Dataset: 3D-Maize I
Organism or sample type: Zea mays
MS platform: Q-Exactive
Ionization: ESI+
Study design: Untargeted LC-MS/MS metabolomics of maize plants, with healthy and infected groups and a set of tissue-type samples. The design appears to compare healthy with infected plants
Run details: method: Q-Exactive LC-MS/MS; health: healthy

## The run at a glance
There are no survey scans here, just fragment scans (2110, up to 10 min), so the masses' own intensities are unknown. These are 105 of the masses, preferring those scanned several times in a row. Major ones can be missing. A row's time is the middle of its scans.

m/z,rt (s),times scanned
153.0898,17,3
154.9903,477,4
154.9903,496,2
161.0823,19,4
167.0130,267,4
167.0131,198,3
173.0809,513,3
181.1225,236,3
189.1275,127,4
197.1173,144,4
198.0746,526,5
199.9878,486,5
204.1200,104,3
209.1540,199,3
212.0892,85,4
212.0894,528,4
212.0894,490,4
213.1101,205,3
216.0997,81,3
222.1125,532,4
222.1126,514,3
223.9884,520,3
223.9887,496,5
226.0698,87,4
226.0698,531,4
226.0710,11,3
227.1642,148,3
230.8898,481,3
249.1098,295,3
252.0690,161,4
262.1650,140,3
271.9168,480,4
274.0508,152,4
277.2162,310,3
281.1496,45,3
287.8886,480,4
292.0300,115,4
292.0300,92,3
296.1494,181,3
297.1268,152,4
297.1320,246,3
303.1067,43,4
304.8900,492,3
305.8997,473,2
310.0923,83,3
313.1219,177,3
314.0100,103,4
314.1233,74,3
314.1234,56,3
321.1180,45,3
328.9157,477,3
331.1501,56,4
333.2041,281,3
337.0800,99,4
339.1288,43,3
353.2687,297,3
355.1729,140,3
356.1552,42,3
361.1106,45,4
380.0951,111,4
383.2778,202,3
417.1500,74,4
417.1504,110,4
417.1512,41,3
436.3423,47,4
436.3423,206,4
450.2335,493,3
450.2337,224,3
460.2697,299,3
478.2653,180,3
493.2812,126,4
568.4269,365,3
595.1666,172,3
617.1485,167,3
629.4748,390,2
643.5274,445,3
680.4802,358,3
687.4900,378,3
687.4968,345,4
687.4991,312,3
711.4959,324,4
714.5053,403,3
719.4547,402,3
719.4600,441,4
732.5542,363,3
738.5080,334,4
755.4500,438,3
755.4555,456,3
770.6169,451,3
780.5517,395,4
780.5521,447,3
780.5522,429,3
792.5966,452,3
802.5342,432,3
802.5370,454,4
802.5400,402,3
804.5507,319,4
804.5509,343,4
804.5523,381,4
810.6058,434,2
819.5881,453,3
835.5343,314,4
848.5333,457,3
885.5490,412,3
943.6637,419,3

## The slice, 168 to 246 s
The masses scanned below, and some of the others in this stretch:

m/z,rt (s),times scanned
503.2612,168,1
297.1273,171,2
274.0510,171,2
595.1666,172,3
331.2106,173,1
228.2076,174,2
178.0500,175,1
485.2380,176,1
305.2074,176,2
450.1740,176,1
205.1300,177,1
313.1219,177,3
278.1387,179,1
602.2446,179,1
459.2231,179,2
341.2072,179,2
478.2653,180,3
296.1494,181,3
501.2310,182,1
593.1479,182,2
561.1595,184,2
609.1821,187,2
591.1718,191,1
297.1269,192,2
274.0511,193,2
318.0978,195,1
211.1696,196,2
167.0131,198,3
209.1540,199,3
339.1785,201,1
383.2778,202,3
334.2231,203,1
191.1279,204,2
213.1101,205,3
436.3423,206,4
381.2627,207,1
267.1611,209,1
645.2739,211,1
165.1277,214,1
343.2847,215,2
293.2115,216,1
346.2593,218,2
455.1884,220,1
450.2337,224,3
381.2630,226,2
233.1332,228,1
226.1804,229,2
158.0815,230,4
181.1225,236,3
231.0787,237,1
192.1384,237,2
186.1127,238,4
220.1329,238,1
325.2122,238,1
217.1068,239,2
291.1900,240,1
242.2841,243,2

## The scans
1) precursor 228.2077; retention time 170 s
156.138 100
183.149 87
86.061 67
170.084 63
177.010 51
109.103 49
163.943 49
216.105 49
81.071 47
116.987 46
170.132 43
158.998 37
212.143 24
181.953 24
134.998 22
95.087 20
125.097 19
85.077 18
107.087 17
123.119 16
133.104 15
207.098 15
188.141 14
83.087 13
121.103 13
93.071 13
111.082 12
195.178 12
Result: Best ion formula, uncertain: C12H26N3O+. This scan alone may not settle the call.

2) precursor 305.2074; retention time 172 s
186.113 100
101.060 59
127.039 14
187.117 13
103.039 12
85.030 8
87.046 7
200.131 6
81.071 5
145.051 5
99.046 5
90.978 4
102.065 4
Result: By mass alone: 145.051 C7H5N4+, 103.039 C4H7O3+, 101.060 C5H9O2+. Candidate ion formulas, none certain: C14H29N2O5+, score 0.27. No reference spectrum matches.

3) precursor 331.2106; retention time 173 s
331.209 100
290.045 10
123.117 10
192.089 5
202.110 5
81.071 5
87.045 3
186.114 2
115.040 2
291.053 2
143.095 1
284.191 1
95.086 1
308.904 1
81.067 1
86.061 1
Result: Best ion formula, uncertain: C15H32NaO6+. This ion alone may not settle the call.

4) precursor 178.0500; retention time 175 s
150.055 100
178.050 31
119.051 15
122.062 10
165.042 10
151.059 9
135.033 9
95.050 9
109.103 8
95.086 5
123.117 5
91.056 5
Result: Ion C9H8NO3+, likely [M+H]+ of C9H7NO3; structure open. This scan alone may not settle the call. Estimated probability 0.76.
Peak assignments: 95.050 C6H7O+ (loss of C3HNO2); 150.055 C8H8NO2+ (loss of CO); 178.050 C9H8NO3+ precursor
Structure candidates for C9H7NO3 [M+H]+, most likely first: 5-Methoxyisatin, COc1ccc2c(c1)C(=O)C(=O)N2 16%; something else 84%

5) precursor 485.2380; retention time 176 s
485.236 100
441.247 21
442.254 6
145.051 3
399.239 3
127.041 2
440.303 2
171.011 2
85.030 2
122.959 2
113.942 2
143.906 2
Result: Precursor loses C3H2O3 to 399.239. By mass alone: 145.051 C7H5N4+. No formula scored well. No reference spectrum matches.

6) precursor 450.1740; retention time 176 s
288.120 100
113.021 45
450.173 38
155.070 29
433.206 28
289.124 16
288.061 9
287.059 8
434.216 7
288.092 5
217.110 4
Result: Ion C20H29NNaO9+, likely [M+Na]+ of C20H29NO9; structure open. Estimated probability 0.90.
Peak assignments: 113.021 C3H6NaO3+; 155.070 C8H11O3+; 288.120 C14H19NNaO4+ (loss of C6H10O5); 450.173 C20H29NNaO9+ precursor

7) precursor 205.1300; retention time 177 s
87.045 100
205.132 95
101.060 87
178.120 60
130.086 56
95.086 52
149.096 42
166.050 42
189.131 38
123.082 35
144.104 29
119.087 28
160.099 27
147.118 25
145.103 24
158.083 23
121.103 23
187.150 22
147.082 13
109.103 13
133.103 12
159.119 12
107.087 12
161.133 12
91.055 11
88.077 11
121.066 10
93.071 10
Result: Precursor loses HCN to 178.120. By mass alone: 95.086 C7H11+. No formula scored well. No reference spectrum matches.

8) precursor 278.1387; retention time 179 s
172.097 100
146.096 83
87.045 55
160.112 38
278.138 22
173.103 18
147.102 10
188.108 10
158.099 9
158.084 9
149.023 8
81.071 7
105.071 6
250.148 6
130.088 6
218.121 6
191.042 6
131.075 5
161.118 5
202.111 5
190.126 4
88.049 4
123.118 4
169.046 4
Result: Ion C15H20NO4+, likely [M+H]+ of C15H19NO4; structure open. Estimated probability 0.82.
Peak assignments: 87.045 C4H7O2+ (loss of C11H13NO2); 146.096 C10H12N+ (loss of C5H8O4); 149.023 C8H5O3+ (loss of C7H15NO); 160.112 C11H14N+ (loss of C4H6O4); 172.097 C8H14NO3+ (loss of C7H6O); 188.108 C12H14NO+ (loss of C3H6O3); 278.138 C15H20NO4+ precursor

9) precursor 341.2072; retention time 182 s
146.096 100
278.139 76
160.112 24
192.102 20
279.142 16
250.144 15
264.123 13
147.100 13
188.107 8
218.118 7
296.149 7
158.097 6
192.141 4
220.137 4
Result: Ion C17H29N2O5+, likely [M+NH4]+ of C17H25NO5; structure open. Estimated probability 0.76.
Peak assignments: 146.096 C10H12N+ (loss of C7H17NO5); 158.097 C11H12N+; 160.112 C11H14N+ (loss of C6H15NO5); 192.102 C11H14NO2+ (loss of C6H15NO3); 250.144 C14H20NO3+ (loss of C3H9NO2); 264.123 C14H18NO4+; 278.139 C15H20NO4+

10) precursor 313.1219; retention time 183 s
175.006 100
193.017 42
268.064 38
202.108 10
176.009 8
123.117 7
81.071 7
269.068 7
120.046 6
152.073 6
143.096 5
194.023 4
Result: By mass alone: 123.117 C9H15+, 81.071 C6H9+. No formula scored well. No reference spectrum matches.

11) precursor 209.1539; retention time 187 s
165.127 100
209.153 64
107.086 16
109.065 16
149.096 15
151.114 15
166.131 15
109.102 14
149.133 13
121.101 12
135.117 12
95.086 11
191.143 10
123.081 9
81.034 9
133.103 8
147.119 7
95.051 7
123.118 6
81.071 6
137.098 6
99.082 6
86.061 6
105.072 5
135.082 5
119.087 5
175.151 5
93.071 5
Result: The ion is C13H21O2+. Estimated probability 1.00.
Peak assignments: 81.034 C5H5O+ (loss of C8H16O); 95.086 C7H11+ (loss of C6H10O2); 107.086 C8H11+ (loss of C5H10O2); 109.065 C7H9O+ (loss of C6H12O); 109.102 C8H13+ (loss of C5H8O2); 121.101 C9H13+ (loss of C4H8O2); 123.081 C8H11O+ (loss of C5H10O); 135.117 C10H15+ (loss of C3H6O2); 149.096 C10H13O+ (loss of C3H8O); 149.133 C11H17+ (loss of C2H4O2); 165.127 C11H17O+ (loss of C2H4O); 191.143 C13H19O+ (loss of H2O); 209.153 C13H21O2+ precursor

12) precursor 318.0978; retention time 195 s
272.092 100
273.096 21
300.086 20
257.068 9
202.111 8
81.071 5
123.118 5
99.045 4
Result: Candidate ion formulas, none certain: C16H16NO6+, score 0.92. The first would be C16H15NO6 as [M+H]+. Under C16H16NO6+: fragments: 300.086 C16H14NO5+, 272.092 C15H14NO4+, 99.045 C5H7O2+. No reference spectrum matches.

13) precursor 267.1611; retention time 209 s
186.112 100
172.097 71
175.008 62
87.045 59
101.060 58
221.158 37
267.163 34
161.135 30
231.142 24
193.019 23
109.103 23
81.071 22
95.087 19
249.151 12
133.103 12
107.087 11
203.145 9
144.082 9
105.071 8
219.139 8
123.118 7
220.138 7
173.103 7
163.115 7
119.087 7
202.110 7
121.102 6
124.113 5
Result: Precursor loses H2O to 249.151. By mass alone: 101.060 C5H9O2+, 87.045 C4H7O2+. No formula scored well. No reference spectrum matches.

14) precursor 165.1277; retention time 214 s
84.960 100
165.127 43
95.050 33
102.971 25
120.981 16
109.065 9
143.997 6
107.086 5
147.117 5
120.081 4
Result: Best ion formula, uncertain: C11H17O+. The call may need more than this one scan. Some main peaks are unassigned, so the spectrum may be mixed.

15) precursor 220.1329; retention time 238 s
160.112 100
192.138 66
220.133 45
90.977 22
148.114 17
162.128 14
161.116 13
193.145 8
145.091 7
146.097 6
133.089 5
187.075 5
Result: Best ion formula, uncertain: C13H18NO2+. This ion alone may not settle the call. Estimated probability 0.73.
Peak assignments: 160.112 C11H14N+ (loss of C2H4O2); 162.128 C11H16N+ (loss of C2H2O2); 192.138 C12H18NO+ (loss of CO); 220.133 C13H18NO2+ precursor

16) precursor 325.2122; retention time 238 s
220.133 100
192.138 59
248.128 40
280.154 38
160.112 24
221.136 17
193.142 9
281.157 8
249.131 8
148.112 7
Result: Ion C17H29N2O4+, likely [M+NH4]+ of C17H25NO4; structure open. Estimated probability 0.72.
Peak assignments: 148.112 C10H14N+ (loss of C7H15NO4); 160.112 C11H14N+ (loss of C6H15NO4); 192.138 C12H18NO+ (loss of C5H11NO3); 220.133 C13H18NO2+ (loss of C4H11NO2); 248.128 C14H18NO3+; 280.154 C15H22NO4+ (loss of C2H7N)
Structure candidates for C17H25NO4 [M+NH4]+, most likely first: COCC(=O)N(c1c(C)cccc1C)C(C)C(=O)OC(C)C 34%; something else 66%

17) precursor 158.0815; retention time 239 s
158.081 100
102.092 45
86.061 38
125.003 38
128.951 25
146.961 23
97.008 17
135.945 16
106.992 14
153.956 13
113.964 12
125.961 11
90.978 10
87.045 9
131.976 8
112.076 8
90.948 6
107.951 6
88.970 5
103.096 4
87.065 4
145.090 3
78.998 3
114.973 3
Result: Best ion formula, uncertain: C7H12NO3+. This ion alone may not settle the call.

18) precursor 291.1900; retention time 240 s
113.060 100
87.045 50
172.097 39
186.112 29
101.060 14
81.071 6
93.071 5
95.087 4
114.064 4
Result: By mass alone: 113.060 C6H9O2+, 101.060 C5H9O2+, 87.045 C4H7O2+. No formula scored well. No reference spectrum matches.

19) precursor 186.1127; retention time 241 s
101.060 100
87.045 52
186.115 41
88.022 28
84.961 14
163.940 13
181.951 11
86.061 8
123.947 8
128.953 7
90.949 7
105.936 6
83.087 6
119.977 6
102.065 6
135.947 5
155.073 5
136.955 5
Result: Best ion formula, uncertain: C9H16NO3+. Estimated probability 0.78.
Peak assignments: 87.045 C4H7O2+ (loss of C5H9NO); 101.060 C5H9O2+ (loss of C4H7NO); 186.115 C9H16NO3+ precursor

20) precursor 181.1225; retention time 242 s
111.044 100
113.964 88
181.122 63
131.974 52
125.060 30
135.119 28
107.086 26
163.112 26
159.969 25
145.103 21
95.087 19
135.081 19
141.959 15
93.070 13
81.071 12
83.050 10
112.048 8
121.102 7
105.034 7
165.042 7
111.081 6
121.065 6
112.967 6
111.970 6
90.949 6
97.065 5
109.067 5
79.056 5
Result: Ion C11H17O2+, likely [M+H]+ of C11H16O2; structure open.

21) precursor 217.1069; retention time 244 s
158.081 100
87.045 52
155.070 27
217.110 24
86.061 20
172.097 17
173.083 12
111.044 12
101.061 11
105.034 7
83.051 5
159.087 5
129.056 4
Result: Best ion formula, uncertain: C9H14N4NaO+. The call may need more than this one scan.

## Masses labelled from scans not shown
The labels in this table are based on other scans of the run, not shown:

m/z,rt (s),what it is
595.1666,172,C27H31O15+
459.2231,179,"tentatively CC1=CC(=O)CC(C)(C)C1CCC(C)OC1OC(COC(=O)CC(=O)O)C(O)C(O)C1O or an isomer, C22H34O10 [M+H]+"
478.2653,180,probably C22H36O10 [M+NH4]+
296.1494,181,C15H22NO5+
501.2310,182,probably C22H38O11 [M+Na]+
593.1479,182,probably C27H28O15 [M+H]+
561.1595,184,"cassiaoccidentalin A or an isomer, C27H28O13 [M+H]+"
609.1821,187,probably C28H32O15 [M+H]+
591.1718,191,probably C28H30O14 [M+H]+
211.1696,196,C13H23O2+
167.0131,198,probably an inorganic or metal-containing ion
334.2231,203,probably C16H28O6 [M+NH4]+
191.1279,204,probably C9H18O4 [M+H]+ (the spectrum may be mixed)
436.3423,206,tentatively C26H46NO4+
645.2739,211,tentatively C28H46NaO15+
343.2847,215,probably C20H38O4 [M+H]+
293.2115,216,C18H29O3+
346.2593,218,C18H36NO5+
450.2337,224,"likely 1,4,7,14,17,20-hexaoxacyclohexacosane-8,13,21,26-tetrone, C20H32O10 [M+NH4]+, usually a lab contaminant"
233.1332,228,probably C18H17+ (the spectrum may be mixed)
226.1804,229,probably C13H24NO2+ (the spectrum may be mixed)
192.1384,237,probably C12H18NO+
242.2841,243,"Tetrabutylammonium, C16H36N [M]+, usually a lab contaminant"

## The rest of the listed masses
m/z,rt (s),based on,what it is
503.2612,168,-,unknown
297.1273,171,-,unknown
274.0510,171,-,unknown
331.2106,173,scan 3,tentatively C15H32NaO6+
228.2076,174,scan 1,tentatively C12H26N3O+
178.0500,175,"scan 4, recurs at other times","probably C9H7NO3 [M+H]+ (perhaps background, or a peak's tail)"
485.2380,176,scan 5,unknown
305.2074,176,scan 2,unknown
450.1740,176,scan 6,probably C20H29NO9 [M+Na]+
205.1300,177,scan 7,unknown
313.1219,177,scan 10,unknown
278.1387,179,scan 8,probably C15H19NO4 [M+H]+
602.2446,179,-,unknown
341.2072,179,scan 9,probably C17H25NO5 [M+NH4]+
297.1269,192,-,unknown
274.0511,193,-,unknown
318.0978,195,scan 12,unknown
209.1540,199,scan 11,C13H21O2+
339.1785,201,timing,probably [M+Na]+ of the molecule that gives 334.2231 (C16H28O6)
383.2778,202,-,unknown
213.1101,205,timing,probably [M+Na]+ of the molecule that gives 191.1279 (C9H18O4)
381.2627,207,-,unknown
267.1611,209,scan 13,unknown
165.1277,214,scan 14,tentatively C11H17O+ (the spectrum may be mixed)
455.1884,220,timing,"probably [M+Na]+ of the molecule that gives 450.2337 (C20H32O10), usually a lab contaminant"
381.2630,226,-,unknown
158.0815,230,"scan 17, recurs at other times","tentatively C7H12NO3+ (perhaps background, or a peak's tail)"
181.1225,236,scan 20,probably C11H16O2 [M+H]+
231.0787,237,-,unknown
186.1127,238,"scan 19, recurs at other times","tentatively C9H16NO3+ (perhaps background, or a peak's tail)"
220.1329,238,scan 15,tentatively C13H18NO2+
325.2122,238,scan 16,probably C17H25NO4 [M+NH4]+
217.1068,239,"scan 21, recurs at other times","tentatively C9H14N4NaO+ (perhaps background, or a peak's tail)"
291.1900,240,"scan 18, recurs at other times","unknown (perhaps background, or a peak's tail)"

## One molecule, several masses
- At 203 s, 2 masses probably come from one molecule, C16H28O6: 334.2231 [M+NH4]+ and 339.1785 [M+Na]+.
- At 204 s, 2 masses probably come from one molecule, C9H18O4: 191.1279 [M+H]+ and 213.1101 [M+Na]+.
- At 224 s, 2 masses probably come from one molecule, likely 1,4,7,14,17,20-hexaoxacyclohexacosane-8,13,21,26-tetrone (C20H32O10), usually a lab contaminant: 450.2337 [M+NH4]+ and 455.1884 [M+Na]+.